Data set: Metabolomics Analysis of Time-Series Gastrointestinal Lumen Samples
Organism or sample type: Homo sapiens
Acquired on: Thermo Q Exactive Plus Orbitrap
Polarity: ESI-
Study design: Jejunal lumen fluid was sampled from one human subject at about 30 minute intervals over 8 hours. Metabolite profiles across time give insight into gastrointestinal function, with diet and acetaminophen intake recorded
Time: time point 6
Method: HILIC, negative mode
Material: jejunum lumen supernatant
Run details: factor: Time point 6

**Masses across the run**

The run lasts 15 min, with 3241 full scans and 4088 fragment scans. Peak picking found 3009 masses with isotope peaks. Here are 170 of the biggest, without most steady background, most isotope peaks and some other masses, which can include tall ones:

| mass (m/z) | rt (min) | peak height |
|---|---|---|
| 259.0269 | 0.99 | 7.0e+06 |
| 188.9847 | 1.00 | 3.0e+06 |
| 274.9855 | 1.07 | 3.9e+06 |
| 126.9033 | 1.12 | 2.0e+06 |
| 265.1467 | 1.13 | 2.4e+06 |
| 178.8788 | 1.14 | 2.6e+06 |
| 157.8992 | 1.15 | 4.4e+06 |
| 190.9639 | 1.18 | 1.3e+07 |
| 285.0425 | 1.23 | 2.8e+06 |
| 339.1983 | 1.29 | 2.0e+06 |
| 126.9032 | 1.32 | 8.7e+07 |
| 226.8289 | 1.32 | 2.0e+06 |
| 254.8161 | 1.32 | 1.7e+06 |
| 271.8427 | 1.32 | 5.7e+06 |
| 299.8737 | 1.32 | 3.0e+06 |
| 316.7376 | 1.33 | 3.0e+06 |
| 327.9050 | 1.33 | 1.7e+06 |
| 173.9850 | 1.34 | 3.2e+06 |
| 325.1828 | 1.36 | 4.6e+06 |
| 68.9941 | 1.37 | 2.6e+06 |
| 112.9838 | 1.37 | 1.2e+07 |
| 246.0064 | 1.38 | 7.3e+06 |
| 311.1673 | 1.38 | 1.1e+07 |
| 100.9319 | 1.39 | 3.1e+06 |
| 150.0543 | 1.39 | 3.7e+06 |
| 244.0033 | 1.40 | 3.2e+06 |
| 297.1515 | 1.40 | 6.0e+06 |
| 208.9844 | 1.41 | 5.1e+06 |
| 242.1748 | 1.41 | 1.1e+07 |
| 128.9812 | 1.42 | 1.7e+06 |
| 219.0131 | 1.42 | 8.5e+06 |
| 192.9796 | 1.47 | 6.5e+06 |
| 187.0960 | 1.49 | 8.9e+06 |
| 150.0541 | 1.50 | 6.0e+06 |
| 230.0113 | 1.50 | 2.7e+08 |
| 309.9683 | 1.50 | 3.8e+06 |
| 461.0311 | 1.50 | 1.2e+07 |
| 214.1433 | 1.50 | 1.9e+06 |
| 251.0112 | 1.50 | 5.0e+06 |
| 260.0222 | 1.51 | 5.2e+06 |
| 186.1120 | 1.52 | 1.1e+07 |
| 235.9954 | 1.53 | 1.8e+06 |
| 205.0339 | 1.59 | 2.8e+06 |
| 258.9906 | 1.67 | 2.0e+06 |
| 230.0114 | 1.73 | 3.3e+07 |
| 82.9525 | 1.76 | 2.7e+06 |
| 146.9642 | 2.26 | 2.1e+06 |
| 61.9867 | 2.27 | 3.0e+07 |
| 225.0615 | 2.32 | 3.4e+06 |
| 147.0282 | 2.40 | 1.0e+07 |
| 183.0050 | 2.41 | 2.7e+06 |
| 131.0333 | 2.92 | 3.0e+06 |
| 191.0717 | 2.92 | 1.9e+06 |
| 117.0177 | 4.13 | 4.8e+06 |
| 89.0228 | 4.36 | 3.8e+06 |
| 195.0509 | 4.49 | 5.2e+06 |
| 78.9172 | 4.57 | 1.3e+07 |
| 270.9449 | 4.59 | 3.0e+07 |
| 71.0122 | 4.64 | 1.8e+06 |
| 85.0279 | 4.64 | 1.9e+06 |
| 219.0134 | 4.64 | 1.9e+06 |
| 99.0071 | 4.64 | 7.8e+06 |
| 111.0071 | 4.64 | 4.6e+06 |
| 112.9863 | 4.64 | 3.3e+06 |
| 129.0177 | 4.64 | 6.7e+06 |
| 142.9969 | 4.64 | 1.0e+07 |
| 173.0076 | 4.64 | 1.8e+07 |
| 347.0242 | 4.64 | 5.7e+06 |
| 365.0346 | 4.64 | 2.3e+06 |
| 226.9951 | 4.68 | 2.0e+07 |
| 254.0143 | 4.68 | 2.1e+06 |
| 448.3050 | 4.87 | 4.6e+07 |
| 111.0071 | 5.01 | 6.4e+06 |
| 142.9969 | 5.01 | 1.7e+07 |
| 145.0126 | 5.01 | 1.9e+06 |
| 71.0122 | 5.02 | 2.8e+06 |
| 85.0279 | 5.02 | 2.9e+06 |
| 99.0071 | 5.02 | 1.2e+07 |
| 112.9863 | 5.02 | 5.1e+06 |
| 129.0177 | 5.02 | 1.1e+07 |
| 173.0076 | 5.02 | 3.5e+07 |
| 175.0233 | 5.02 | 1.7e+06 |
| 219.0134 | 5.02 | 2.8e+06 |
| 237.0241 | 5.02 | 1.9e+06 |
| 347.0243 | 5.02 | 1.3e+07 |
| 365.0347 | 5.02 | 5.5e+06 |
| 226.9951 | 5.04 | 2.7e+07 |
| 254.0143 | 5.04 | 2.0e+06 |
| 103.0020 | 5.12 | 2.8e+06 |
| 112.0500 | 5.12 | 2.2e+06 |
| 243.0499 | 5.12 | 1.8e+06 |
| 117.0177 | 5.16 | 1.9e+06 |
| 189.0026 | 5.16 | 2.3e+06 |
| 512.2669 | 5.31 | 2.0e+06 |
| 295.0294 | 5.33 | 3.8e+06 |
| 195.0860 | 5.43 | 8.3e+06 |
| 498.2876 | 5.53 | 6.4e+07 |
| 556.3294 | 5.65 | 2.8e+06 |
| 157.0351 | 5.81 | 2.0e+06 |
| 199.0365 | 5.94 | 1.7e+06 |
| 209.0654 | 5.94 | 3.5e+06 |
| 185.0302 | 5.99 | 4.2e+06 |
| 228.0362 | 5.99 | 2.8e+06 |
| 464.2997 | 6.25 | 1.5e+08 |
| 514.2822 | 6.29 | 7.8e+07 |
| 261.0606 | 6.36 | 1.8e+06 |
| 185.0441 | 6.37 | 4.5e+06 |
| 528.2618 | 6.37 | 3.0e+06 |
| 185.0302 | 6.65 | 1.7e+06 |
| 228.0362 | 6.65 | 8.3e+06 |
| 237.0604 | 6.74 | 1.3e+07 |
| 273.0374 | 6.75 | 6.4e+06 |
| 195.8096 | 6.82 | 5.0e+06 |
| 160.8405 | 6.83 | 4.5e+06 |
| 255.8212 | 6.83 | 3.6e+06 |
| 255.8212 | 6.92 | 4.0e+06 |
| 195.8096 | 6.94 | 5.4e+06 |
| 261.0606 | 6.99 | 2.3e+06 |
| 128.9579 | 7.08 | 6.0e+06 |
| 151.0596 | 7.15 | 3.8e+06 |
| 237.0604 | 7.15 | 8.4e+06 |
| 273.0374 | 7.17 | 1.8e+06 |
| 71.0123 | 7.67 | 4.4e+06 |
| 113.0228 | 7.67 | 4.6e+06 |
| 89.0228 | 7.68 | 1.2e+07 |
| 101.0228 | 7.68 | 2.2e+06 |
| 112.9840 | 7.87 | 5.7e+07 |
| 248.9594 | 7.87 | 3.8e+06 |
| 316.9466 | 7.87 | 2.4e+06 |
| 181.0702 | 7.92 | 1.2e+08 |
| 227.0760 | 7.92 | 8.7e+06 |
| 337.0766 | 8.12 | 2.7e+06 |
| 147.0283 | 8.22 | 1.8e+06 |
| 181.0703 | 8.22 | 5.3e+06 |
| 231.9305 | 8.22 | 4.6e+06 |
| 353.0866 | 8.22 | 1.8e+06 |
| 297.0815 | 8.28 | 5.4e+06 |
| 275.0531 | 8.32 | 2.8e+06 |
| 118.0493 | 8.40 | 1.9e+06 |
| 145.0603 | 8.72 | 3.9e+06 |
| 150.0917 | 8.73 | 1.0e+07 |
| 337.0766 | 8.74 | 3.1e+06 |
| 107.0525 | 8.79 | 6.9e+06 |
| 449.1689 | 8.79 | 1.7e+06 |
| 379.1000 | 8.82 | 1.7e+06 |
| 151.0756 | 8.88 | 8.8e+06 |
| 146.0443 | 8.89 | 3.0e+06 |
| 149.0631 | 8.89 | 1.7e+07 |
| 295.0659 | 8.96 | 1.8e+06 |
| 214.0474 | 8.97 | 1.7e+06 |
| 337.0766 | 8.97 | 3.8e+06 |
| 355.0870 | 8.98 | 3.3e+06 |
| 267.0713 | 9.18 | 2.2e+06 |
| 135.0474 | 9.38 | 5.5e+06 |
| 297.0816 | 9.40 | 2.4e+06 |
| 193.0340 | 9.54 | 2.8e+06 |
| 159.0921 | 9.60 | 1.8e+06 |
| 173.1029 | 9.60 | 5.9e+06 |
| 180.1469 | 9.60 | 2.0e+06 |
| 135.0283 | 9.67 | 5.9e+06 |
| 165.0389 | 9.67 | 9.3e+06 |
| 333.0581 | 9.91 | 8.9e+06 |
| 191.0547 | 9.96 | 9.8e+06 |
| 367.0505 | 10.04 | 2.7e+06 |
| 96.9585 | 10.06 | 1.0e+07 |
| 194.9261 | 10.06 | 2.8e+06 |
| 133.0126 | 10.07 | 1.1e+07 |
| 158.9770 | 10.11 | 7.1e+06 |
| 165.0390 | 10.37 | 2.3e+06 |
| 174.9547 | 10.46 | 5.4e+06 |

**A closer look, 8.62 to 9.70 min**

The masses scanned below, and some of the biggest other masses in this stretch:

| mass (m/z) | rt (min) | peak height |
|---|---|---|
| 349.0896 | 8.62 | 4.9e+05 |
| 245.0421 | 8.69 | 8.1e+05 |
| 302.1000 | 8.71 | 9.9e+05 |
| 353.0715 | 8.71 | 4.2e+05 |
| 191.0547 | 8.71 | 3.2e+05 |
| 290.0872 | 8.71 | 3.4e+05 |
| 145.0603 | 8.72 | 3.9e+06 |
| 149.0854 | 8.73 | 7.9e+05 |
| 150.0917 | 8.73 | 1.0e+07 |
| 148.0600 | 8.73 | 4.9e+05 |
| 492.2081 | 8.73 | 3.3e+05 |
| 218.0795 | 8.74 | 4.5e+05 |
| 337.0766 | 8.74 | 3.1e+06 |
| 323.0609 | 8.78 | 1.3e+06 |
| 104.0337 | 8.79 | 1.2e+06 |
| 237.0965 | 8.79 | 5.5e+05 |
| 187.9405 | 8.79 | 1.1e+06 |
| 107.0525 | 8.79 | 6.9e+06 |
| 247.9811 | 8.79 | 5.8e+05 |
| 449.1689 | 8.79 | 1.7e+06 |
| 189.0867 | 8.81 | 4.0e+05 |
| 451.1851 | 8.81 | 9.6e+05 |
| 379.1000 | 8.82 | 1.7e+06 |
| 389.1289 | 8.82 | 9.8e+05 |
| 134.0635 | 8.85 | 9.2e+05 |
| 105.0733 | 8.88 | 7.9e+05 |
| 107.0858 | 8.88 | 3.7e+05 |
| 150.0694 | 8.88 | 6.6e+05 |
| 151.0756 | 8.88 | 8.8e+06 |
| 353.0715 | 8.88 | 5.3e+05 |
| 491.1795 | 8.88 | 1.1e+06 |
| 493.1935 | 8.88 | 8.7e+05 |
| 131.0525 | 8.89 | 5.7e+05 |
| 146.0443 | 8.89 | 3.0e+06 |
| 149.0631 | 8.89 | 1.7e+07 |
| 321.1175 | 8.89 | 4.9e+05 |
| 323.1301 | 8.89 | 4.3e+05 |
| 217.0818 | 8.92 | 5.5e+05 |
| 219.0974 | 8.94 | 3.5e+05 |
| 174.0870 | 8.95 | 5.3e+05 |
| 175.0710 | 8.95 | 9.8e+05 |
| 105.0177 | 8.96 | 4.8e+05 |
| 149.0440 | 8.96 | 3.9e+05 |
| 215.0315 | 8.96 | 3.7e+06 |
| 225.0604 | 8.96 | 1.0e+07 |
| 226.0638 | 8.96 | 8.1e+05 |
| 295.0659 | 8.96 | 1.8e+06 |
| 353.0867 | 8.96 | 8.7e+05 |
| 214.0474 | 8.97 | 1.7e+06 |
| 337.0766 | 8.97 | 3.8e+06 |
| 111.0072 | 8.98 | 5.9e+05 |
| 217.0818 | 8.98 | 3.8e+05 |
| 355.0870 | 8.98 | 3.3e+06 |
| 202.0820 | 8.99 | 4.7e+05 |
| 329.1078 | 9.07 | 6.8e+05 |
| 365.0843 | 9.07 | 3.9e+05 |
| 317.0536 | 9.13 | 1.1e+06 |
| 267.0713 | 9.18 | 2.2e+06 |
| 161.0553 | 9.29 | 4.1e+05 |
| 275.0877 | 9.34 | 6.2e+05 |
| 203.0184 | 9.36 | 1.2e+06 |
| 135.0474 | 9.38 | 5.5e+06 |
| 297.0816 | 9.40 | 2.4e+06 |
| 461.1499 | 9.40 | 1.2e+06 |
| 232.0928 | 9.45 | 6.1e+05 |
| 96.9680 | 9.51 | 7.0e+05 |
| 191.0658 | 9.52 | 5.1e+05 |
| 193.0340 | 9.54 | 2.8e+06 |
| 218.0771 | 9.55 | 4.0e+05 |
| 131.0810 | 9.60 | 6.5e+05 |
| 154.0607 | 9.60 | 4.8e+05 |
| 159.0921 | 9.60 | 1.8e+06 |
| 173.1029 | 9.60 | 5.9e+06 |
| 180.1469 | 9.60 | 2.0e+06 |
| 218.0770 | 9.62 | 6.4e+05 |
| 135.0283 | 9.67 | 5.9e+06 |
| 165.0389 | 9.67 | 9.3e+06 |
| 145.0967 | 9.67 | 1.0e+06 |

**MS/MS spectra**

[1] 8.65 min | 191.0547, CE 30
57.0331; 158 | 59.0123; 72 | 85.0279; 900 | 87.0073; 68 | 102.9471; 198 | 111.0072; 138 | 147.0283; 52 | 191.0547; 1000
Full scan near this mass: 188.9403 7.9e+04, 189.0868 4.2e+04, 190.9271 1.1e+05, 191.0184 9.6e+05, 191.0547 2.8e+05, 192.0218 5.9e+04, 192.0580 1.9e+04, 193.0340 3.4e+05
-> Composition C7H11O6-; not identified further. Confidence 1.00.
Peak assignments:
- 191.0547 C7H11O6- precursor
- 147.0283 C5H7O5- (C2H4O lost)
- 111.0072 C5H3O3-
- 87.0073 C3H3O3- (C4H8O3 lost)
- 85.0279 C4H5O2- (C3H6O4 lost)
- 59.0123 C2H3O2- (C5H8O4 lost)
- 57.0331 C3H5O- (C4H6O5 lost)

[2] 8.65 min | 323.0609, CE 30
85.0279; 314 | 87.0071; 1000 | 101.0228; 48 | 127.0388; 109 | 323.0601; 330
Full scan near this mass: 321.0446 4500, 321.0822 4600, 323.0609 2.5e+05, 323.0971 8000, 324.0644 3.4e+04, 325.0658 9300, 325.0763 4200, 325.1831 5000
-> Ion C11H15O11-, likely [M-H]- of C11H16O11; structure open. Confidence 0.95.
Candidates for C11H16O11 [M-H]-, with the chance of each:
- O=C(O)CC(O)(CC(=O)C(=O)C(O)C(O)C(O)CO)C(=O)O (in silico): 6%
- CC(=O)C(=O)OOC(=O)CC1(O)OC(CO)C(O)C(O)C1O: 5%
- not listed: 89%
Peak assignments:
- 323.0601 C11H15O11- precursor
- 127.0388 C6H7O3- (C5H8O8 lost)
- 101.0228 C4H5O3-
- 87.0071 C3H3O3-
- 85.0279 C4H5O2-

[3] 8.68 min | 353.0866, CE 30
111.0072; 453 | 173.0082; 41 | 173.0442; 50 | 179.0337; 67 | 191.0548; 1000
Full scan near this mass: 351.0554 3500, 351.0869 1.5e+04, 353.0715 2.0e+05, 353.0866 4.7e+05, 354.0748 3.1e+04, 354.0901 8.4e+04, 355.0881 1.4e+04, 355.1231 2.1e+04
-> Tentatively Chlorogenic Acid, O=C(C=Cc1ccc(O)c(O)c1)OC1CC(O)(C(=O)O)CC(O)C1O (C16H18O9, [M-H]-). Confidence 0.51.
Candidates for C16H18O9 [M-H]-, with the chance of each:
- Chlorogenic Acid, O=C(C=Cc1ccc(O)c(O)c1)OC1CC(O)(C(=O)O)CC(O)C1O: 51%
- 1-Caffeoylquinic acid, O=C(C=Cc1ccc(O)c(O)c1)OC1(C(=O)O)CC(O)C(O)C(O)C1: 5%
- Cryptochlorogenic acid, O=C(C=Cc1ccc(O)c(O)c1)OC1C(O)CC(O)(C(=O)O)CC1O: 5%
- not listed: 39%
Peak assignments:
- 191.0548 C7H11O6- (C9H6O3 lost)
- 179.0337 C9H7O4- (C7H10O5 lost)
- 173.0442 C7H9O5- (C9H8O4 lost)
- 173.0082 C6H5O6- (C10H12O3 lost)
- 111.0072 C5H3O3-

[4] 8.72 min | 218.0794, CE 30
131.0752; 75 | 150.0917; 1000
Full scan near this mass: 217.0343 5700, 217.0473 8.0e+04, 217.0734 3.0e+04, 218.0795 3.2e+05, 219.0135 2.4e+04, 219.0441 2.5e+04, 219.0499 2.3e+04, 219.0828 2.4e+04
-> Formula candidates: C12H12NO3-, score 0.80. Top candidate: [M-H]- of C12H13NO3.

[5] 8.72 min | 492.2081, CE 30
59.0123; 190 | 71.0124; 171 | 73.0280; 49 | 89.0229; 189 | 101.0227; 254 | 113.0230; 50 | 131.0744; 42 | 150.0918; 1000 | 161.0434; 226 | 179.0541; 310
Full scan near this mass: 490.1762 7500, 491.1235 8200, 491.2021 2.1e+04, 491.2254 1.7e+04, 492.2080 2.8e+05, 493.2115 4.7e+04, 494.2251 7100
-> Small ions: 89.0229 C3H5O3-, 71.0124 C3H3O2-, 59.0123 C2H3O2-. Often a marker: 89.0229 (lactate); isomers are possible.

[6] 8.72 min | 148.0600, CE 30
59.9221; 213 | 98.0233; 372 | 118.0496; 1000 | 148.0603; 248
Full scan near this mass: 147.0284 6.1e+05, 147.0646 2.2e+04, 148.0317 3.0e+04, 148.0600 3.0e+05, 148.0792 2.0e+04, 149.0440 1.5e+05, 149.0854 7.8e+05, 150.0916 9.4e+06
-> Ion C5H10NO4-, likely [M-H]- of C5H11NO4; structure open. Confidence 0.84.
Peak assignments:
- 148.0603 C5H10NO4- precursor
- 118.0496 C4H8NO3- (CH2O lost)
- 98.0233 C4H4NO2-

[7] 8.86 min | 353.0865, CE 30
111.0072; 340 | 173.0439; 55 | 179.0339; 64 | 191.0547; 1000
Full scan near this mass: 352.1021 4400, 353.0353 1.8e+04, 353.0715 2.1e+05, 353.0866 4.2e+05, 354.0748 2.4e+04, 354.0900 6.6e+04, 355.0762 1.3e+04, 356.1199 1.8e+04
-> Tentatively Chlorogenic Acid, O=C(C=Cc1ccc(O)c(O)c1)OC1CC(O)(C(=O)O)CC(O)C1O (C16H18O9, [M-H]-). Confidence 0.52. Class: Cinnamic acids and derivatives.
Candidates for C16H18O9 [M-H]-, with the chance of each:
- Chlorogenic Acid, O=C(C=Cc1ccc(O)c(O)c1)OC1CC(O)(C(=O)O)CC(O)C1O: 52%
- 1-Caffeoylquinic acid, O=C(C=Cc1ccc(O)c(O)c1)OC1(C(=O)O)CC(O)C(O)C(O)C1: 5%
- Cryptochlorogenic acid, O=C(C=Cc1ccc(O)c(O)c1)OC1C(O)CC(O)(C(=O)O)CC1O: 5%
- not listed: 38%
Peak assignments:
- 191.0547 C7H11O6- (C9H6O3 lost)
- 179.0339 C9H7O4- (C7H10O5 lost)
- 173.0439 C7H9O5- (C9H8O4 lost)
- 111.0072 C5H3O3-

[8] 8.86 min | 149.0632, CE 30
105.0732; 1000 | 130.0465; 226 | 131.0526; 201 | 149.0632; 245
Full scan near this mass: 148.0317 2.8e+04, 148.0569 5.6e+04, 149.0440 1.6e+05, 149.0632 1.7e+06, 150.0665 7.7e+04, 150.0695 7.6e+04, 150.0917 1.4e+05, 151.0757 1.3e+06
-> Ion formula probably C6H13O2S-. A better scan would help confirm this. Confidence 0.75.
Peak assignments:
- 149.0632 C6H13O2S- precursor
- 131.0526 C6H11OS- (H2O lost)
- 105.0732 C5H13S- (CO2 lost)

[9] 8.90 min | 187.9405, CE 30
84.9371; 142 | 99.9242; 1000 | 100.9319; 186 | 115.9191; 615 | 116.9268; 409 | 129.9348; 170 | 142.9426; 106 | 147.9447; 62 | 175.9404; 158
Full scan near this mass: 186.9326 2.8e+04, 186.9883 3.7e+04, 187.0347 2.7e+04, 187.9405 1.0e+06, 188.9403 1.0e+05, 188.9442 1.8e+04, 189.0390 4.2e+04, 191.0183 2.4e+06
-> Likely inorganic or metal-containing ion. Confidence 0.80.

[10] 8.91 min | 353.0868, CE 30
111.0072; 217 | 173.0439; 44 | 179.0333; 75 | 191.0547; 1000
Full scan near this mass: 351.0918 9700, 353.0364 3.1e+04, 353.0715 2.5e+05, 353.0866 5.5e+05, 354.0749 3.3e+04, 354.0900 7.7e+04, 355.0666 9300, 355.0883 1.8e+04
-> Tentatively Chlorogenic Acid, O=C(C=Cc1ccc(O)c(O)c1)OC1CC(O)(C(=O)O)CC(O)C1O (C16H18O9, [M-H]-). Confidence 0.53. Class: Cinnamic acids and derivatives.
Candidates for C16H18O9 [M-H]-, with the chance of each:
- Chlorogenic Acid, O=C(C=Cc1ccc(O)c(O)c1)OC1CC(O)(C(=O)O)CC(O)C1O: 53%
- 1-Caffeoylquinic acid, O=C(C=Cc1ccc(O)c(O)c1)OC1(C(=O)O)CC(O)C(O)C(O)C1: 5%
- Cryptochlorogenic acid, O=C(C=Cc1ccc(O)c(O)c1)OC1C(O)CC(O)(C(=O)O)CC1O: 5%
- not listed: 37%
Peak assignments:
- 191.0547 C7H11O6- (C9H6O3 lost)
- 179.0333 C9H7O4- (C7H10O5 lost)
- 173.0439 C7H9O5- (C9H8O4 lost)
- 111.0072 C5H3O3-

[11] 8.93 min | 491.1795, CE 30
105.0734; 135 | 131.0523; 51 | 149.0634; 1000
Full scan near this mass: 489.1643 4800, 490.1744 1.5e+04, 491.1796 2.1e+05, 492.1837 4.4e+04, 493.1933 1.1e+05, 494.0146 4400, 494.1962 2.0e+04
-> Unknown.

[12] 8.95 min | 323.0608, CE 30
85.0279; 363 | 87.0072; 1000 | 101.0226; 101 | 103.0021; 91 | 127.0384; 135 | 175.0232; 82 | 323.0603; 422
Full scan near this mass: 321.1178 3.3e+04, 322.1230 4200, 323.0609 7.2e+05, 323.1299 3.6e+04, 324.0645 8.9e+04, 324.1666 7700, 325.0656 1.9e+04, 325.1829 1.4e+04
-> Ion C11H15O11-, likely [M-H]- of C11H16O11; structure open. Confidence 0.83.
Peak assignments:
- 323.0603 C11H15O11- precursor
- 175.0232 C6H7O6- (C5H8O5 lost)
- 127.0384 C6H7O3- (C5H8O8 lost)
- 103.0021 C3H3O4-
- 101.0226 C4H5O3-
- 87.0072 C3H3O3-
- 85.0279 C4H5O2-

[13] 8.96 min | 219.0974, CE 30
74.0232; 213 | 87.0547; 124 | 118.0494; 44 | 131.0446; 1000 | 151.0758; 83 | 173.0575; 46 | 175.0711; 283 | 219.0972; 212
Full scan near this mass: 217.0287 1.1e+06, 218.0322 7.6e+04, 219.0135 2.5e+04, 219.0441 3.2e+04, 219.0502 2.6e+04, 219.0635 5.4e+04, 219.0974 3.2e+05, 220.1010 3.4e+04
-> Tentatively threonyl-threonine, CC(O)C(N)C(=O)NC(C(=O)O)C(C)O or a related isomer (C8H16N2O5, [M-H]-). Confidence 0.69. Class: Carboxylic acids and derivatives.
Peak assignments:
- 219.0972 C8H15N2O5- precursor
- 175.0711 C6H11N2O4- (C2H4O lost)
- 131.0446 C4H7N2O3- (C4H8O2 lost)
- 118.0494 C4H8NO3- (C4H7NO2 lost)
- 87.0547 C3H7N2O- (C5H8O4 lost)
- 74.0232 C2H4NO2- (C6H11NO3 lost)

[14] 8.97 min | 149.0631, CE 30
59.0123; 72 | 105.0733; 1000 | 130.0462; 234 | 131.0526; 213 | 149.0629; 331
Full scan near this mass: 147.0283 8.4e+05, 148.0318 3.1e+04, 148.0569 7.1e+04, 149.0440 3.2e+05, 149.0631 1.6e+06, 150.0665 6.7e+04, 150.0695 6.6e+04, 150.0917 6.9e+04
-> Ion formula probably C6H13O2S-. A better scan would help confirm this. Confidence 0.75.
Peak assignments:
- 149.0629 C6H13O2S- precursor
- 131.0526 C6H11OS- (H2O lost)
- 105.0733 C5H13S- (CO2 lost)
- 59.0123 C2H3O2- (C4H10S lost)

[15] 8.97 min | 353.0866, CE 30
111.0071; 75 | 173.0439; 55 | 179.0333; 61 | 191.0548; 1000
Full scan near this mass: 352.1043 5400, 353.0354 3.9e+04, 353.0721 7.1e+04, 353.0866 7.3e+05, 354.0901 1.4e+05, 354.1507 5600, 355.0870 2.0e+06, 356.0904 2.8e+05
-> [M-H]- of C16H18O9, probably Chlorogenic Acid, O=C(C=Cc1ccc(O)c(O)c1)OC1CC(O)(C(=O)O)CC(O)C1O. Confidence 0.88. Class: Organooxygen compounds.
Candidates for C16H18O9 [M-H]-, with the chance of each:
- Chlorogenic Acid, O=C(C=Cc1ccc(O)c(O)c1)OC1CC(O)(C(=O)O)CC(O)C1O: 88%
- not listed: 12%
Peak assignments:
- 191.0548 C7H11O6- quinate
- 179.0333 C9H7O4- caffeate
- 173.0439 C7H9O5- from *C1CC(O)(C(=O)O)CC(O)C1O
- 111.0071 C5H3O3-

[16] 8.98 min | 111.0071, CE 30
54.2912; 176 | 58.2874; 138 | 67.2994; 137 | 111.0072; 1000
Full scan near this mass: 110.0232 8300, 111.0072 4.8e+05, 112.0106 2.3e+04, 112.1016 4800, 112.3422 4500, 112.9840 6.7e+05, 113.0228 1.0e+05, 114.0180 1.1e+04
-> Composition C5H3O3-; not identified further. A better scan would help confirm this.

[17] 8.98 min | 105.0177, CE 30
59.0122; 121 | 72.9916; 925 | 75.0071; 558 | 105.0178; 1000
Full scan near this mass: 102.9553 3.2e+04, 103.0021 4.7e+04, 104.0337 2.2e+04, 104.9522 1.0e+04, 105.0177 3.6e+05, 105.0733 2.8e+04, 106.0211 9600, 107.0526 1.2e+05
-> Ion formula probably C3H5O4-. Confidence 0.85.
Peak assignments:
- 105.0178 C3H5O4- precursor
- 75.0071 C2H3O3- (CH2O lost)
- 72.9916 C2HO3- (CH4O lost)
- 59.0122 C2H3O2- (CH2O2 lost)

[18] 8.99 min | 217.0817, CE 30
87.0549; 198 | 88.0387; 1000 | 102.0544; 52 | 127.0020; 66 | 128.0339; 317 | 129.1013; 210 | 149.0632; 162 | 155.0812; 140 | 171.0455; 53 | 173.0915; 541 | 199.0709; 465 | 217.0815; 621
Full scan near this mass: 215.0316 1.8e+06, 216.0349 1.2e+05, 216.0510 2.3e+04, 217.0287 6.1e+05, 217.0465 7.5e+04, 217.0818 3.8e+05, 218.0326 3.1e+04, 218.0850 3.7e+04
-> [M-H]- of C8H14N2O5; probably Alanine glutamate, CC(N)C(=O)NC(CCC(=O)O)C(=O)O or a near isomer. Confidence 0.75. Class: Carboxylic acids and derivatives. The spectrum may be mixed.
Peak assignments:
- 217.0815 C8H13N2O5- precursor
- 199.0709 C8H11N2O4- (H2O lost)
- 173.0915 C7H13N2O3- (CO2 lost)
- 155.0812 C7H11N2O2- (CH2O3 lost)
- 129.1013 C6H13N2O- (C2O4 lost)
- 128.0339 C5H6NO3- (C3H7NO2 lost)
- 127.0020 C5H3O4- (C3H10N2O lost)
- 102.0544 C4H8NO2- (C4H5NO3 lost)
- 88.0387 C3H6NO2- (C5H7NO3 lost)
- 87.0549 C3H7N2O- (C5H6O4 lost)

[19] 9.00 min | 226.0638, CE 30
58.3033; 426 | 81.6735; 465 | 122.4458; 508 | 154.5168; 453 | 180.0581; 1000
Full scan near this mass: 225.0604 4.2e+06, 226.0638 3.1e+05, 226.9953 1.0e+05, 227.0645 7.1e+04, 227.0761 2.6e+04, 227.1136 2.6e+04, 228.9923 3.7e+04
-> Composition C7H13O8-; not identified further. The selected precursor is its M+1 isotope peak.

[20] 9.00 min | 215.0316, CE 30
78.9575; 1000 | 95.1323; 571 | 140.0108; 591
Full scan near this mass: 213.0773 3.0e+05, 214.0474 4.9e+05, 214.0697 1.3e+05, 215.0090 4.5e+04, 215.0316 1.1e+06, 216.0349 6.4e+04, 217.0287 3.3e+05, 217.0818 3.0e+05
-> Ion formula probably C5H12O7P-.

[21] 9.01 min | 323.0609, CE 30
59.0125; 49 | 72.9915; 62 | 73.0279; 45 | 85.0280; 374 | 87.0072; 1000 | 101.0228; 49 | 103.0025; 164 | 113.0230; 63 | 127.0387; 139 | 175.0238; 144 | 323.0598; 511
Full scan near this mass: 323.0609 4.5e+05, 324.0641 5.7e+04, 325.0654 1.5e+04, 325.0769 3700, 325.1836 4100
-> Ion C11H15O11-, likely [M-H]- of C11H16O11; structure open. Confidence 0.83.
Peak assignments:
- 323.0598 C11H15O11- precursor
- 175.0238 C6H7O6- (C5H8O5 lost)
- 127.0387 C6H7O3- (C5H8O8 lost)
- 113.0230 C5H5O3-
- 103.0025 C3H3O4-
- 101.0228 C4H5O3-
- 87.0072 C3H3O3-
- 85.0280 C4H5O2-
- 73.0279 C3H5O2-
- 72.9915 C2HO3-
- 59.0125 C2H3O2-

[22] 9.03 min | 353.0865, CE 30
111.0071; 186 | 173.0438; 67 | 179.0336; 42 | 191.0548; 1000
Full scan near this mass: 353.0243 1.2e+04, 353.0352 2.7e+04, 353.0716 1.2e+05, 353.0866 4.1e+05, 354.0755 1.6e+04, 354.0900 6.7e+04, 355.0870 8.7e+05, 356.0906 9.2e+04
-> [M-H]- of C16H18O9, probably Chlorogenic Acid, O=C(C=Cc1ccc(O)c(O)c1)OC1CC(O)(C(=O)O)CC(O)C1O. Confidence 0.87. Class: Organooxygen compounds.
Candidates for C16H18O9 [M-H]-, with the chance of each:
- Chlorogenic Acid, O=C(C=Cc1ccc(O)c(O)c1)OC1CC(O)(C(=O)O)CC(O)C1O: 87%
- not listed: 13%
Peak assignments:
- 191.0548 C7H11O6- quinate
- 179.0336 C9H7O4- caffeate
- 173.0438 C7H9O5- from *C1CC(O)(C(=O)O)CC(O)C1O
- 111.0071 C5H3O3-

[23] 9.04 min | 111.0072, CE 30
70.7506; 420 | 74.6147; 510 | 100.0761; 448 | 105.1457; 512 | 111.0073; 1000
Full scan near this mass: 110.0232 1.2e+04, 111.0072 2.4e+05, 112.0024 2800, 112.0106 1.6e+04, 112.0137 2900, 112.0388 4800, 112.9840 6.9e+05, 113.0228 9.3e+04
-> Composition C5H3O3-; not identified further. A better scan would help confirm this. Some main peaks are unassigned, so the spectrum may be mixed.

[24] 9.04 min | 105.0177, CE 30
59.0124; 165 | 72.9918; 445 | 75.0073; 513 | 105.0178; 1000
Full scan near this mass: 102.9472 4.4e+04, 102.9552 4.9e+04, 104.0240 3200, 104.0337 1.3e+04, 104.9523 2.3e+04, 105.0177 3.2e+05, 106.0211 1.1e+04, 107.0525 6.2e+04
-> Ion formula probably C3H5O4-. Confidence 0.85.
Peak assignments:
- 105.0178 C3H5O4- precursor
- 75.0073 C2H3O3- (CH2O lost)
- 72.9918 C2HO3- (CH4O lost)
- 59.0124 C2H3O2- (CH2O2 lost)

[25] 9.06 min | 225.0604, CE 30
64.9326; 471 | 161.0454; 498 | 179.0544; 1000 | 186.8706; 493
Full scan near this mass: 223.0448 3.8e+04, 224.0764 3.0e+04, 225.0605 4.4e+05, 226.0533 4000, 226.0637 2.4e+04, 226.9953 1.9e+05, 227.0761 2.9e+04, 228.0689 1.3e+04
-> Ion formula probably C7H13O8-. Confidence 0.83.
Peak assignments:
- 179.0544 C6H11O6- (CH2O2 lost)
- 161.0454 C6H9O5- (CH2O2 + H2O lost)

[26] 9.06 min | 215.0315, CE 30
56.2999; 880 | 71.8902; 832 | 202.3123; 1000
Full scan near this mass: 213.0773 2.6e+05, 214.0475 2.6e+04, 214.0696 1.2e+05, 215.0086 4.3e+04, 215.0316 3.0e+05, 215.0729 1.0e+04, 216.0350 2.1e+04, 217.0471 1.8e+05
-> Composition C5H12O7P-; not identified further. A better scan would help confirm this.

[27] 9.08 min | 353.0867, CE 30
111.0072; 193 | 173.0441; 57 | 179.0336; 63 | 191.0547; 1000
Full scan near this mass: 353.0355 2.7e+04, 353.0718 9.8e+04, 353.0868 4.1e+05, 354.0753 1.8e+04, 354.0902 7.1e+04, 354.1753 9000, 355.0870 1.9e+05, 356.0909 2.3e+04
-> Tentatively Chlorogenic Acid, O=C(C=Cc1ccc(O)c(O)c1)OC1CC(O)(C(=O)O)CC(O)C1O (C16H18O9, [M-H]-). Confidence 0.53. Class: Cinnamic acids and derivatives.
Candidates for C16H18O9 [M-H]-, with the chance of each:
- Chlorogenic Acid, O=C(C=Cc1ccc(O)c(O)c1)OC1CC(O)(C(=O)O)CC(O)C1O: 53%
- 1-Caffeoylquinic acid, O=C(C=Cc1ccc(O)c(O)c1)OC1(C(=O)O)CC(O)C(O)C(O)C1: 5%
- Cryptochlorogenic acid, O=C(C=Cc1ccc(O)c(O)c1)OC1C(O)CC(O)(C(=O)O)CC1O: 5%
- not listed: 37%
Peak assignments:
- 191.0547 C7H11O6- (C9H6O3 lost)
- 179.0336 C9H7O4- (C7H10O5 lost)
- 173.0441 C7H9O5- (C9H8O4 lost)
- 111.0072 C5H3O3-

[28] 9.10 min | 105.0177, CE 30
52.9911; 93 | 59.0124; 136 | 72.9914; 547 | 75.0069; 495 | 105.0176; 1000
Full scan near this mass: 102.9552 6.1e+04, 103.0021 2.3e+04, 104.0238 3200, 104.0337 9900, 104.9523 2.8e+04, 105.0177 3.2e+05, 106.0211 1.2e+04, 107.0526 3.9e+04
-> Ion formula probably C3H5O4-. Confidence 0.85.
Peak assignments:
- 105.0176 C3H5O4- precursor
- 75.0069 C2H3O3- (CH2O lost)
- 72.9914 C2HO3- (CH4O lost)
- 59.0124 C2H3O2- (CH2O2 lost)

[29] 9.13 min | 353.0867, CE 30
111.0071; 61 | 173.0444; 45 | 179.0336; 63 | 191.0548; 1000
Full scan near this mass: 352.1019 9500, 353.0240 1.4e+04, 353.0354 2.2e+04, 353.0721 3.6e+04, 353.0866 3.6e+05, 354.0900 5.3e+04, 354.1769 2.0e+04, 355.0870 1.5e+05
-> [M-H]- of C16H18O9, probably Chlorogenic Acid, O=C(C=Cc1ccc(O)c(O)c1)OC1CC(O)(C(=O)O)CC(O)C1O. Confidence 0.82. Class: Cinnamic acids and derivatives.
Candidates for C16H18O9 [M-H]-, with the chance of each:
- Chlorogenic Acid, O=C(C=Cc1ccc(O)c(O)c1)OC1CC(O)(C(=O)O)CC(O)C1O: 82%
- Cryptochlorogenic acid, O=C(C=Cc1ccc(O)c(O)c1)OC1C(O)CC(O)(C(=O)O)CC1O: 4%
- not listed: 14%
Peak assignments:
- 191.0548 C7H11O6- quinate
- 179.0336 C9H7O4- caffeate
- 173.0444 C7H9O5- from *C1CC(O)(C(=O)O)CC(O)C1O
- 111.0071 C5H3O3-

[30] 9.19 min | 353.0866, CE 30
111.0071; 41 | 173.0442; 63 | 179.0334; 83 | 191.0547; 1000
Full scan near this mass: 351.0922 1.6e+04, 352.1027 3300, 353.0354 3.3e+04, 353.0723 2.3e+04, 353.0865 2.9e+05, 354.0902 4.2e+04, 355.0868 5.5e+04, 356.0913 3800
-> [M-H]- of C16H18O9, probably Chlorogenic Acid, O=C(C=Cc1ccc(O)c(O)c1)OC1CC(O)(C(=O)O)CC(O)C1O. Confidence 0.88. Class: Organooxygen compounds.
Candidates for C16H18O9 [M-H]-, with the chance of each:
- Chlorogenic Acid, O=C(C=Cc1ccc(O)c(O)c1)OC1CC(O)(C(=O)O)CC(O)C1O: 88%
- not listed: 12%
Peak assignments:
- 191.0547 C7H11O6- quinate
- 179.0334 C9H7O4- caffeate
- 173.0442 C7H9O5- from *C1CC(O)(C(=O)O)CC(O)C1O
- 111.0071 C5H3O3-

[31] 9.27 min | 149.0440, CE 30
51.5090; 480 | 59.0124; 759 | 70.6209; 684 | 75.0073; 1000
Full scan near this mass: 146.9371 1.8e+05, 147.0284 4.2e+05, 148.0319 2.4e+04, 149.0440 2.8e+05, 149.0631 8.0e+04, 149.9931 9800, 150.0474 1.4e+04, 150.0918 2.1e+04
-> Ion formula probably C5H9O5-. Confidence 0.73.
Peak assignments:
- 75.0073 C2H3O3- (C3H6O2 lost)
- 59.0124 C2H3O2- (C3H6O3 lost)

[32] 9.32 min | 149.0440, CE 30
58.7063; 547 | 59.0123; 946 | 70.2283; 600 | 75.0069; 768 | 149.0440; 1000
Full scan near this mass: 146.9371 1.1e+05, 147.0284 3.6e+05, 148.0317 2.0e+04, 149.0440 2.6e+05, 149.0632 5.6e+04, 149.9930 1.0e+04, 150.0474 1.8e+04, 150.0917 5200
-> Ion formula probably C5H9O5-. Confidence 0.73.
Peak assignments:
- 149.0440 C5H9O5- precursor
- 75.0069 C2H3O3- (C3H6O2 lost)
- 59.0123 C2H3O2- (C3H6O3 lost)

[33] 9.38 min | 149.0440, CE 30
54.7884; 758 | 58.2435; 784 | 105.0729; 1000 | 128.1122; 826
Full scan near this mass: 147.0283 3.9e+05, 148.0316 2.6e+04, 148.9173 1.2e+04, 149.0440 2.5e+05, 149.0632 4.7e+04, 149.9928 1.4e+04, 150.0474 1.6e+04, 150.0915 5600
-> Composition C5H9O5-; not identified further. A better scan would help confirm this. Some main peaks are unassigned, so the spectrum may be mixed.

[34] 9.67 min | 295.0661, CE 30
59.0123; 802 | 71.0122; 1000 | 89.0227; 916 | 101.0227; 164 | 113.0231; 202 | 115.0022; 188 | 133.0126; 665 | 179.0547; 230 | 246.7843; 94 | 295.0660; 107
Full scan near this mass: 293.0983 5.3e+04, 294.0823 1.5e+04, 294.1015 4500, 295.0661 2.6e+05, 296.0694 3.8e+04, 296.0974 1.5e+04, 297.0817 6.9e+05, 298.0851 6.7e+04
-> Ion C10H15O10-, likely [M-H]- of C10H16O10; structure open. Confidence 0.99.
Candidates for C10H16O10 [M-H]-, with the chance of each:
- Malic acid-1-O-glucopyranoside, O=C(O)CC(OC1OC(CO)C(O)C(O)C1O)C(=O)O: 11%
- O=C(O)CC(O)C(=O)OCC1(O)OC(CO)C(O)C1O (in silico): 7%
- O=C(O)CC(O)C(=O)OCC1OC(O)C(O)C(O)C1O: 7%
- O=CC(OC(=O)C(O)CC(=O)O)C(O)C(O)C(O)CO: 5%
- not listed: 70%
Peak assignments:
- 295.0660 C10H15O10- precursor
- 179.0547 C6H11O6- (C4H4O4 lost)
- 133.0126 C4H5O5- (C6H10O5 lost)
- 115.0022 C4H3O4- (C6H12O6 lost)
- 113.0231 C5H5O3- (C5H10O7 lost)
- 101.0227 C4H5O3- (C6H10O7 lost)
- 89.0227 C3H5O3-
- 71.0122 C3H3O2-
- 59.0123 C2H3O2-

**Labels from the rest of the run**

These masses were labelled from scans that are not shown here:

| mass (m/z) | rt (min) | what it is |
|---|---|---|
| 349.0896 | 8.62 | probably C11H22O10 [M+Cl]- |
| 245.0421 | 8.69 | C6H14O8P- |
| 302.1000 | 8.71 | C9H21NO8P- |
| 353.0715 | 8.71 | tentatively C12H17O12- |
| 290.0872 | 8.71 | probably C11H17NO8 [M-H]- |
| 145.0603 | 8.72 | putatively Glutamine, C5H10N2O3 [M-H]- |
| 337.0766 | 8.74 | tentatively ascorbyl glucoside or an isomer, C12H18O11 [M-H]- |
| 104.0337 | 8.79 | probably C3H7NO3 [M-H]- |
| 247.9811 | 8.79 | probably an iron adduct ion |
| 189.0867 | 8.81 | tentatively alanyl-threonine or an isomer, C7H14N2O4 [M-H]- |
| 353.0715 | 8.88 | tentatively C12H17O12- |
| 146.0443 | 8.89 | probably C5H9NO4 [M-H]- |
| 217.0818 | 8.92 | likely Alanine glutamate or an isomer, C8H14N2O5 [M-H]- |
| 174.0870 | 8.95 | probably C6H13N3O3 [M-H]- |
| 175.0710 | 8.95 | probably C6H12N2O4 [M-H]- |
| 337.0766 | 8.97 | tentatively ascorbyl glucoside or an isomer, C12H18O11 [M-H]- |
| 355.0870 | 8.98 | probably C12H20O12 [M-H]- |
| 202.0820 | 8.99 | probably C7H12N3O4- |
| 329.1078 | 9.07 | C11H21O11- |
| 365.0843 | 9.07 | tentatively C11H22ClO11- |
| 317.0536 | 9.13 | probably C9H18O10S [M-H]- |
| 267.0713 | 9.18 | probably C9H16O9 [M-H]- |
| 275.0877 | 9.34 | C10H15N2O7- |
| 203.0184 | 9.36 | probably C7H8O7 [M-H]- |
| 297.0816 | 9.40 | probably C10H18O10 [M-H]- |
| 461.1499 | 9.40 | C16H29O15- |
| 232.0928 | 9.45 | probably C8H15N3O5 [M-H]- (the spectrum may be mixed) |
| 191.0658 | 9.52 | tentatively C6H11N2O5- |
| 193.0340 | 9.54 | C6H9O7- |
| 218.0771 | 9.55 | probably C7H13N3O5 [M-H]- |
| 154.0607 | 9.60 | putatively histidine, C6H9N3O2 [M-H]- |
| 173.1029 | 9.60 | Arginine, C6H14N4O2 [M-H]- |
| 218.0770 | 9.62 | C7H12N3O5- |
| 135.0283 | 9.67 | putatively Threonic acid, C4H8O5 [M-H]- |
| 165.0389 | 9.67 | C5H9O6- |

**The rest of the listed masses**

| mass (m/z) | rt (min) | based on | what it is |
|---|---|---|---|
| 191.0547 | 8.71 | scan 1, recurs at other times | C7H11O6- (perhaps background, or a peak's tail) |
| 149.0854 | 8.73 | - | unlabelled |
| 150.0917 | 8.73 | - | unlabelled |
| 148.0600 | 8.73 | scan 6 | probably C5H11NO4 [M-H]- |
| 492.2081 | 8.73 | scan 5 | unlabelled |
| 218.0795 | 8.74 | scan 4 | unlabelled |
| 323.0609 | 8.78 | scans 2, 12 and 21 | probably C11H16O11 [M-H]- |
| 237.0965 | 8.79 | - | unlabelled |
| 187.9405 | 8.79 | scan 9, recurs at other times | probably an inorganic or metal-containing ion (perhaps background, or a peak's tail) |
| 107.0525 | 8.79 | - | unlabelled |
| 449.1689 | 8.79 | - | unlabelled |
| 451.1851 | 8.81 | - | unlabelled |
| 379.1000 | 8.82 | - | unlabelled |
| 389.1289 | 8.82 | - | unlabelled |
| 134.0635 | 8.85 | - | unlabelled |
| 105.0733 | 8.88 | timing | probably an in-source fragment of the molecule that gives 149.0631 (tentatively C6H13O2S-) |
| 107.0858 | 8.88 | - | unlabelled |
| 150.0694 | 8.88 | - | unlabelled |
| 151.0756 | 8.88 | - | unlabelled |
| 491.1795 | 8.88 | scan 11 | unlabelled |
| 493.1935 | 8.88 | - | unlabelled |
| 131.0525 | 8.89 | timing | probably an in-source fragment of the molecule that gives 149.0631 (tentatively C6H13O2S-) |
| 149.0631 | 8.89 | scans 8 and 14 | tentatively C6H13O2S- |
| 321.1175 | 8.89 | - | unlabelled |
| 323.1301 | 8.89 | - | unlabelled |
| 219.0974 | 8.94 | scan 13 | tentatively threonyl-threonine or an isomer, C8H16N2O5 [M-H]- |
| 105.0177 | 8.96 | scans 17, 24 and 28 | tentatively C3H5O4- |
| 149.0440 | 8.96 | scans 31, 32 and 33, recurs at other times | tentatively C5H9O5- (perhaps background, or a peak's tail) |
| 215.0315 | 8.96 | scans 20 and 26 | tentatively C5H12O7P- |
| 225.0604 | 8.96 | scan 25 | tentatively C7H13O8- |
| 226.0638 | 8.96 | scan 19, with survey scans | probably an isotope peak of 225.0604 |
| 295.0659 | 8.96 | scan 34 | probably C10H16O10 [M-H]- |
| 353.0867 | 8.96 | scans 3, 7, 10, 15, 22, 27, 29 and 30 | likely Chlorogenic Acid, C16H18O9 [M-H]- |
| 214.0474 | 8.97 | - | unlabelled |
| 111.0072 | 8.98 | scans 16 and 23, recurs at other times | probably C5H3O3- (perhaps background, or a peak's tail) |
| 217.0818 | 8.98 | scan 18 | likely Alanine glutamate or an isomer, C8H14N2O5 [M-H]- (the spectrum may be mixed) |
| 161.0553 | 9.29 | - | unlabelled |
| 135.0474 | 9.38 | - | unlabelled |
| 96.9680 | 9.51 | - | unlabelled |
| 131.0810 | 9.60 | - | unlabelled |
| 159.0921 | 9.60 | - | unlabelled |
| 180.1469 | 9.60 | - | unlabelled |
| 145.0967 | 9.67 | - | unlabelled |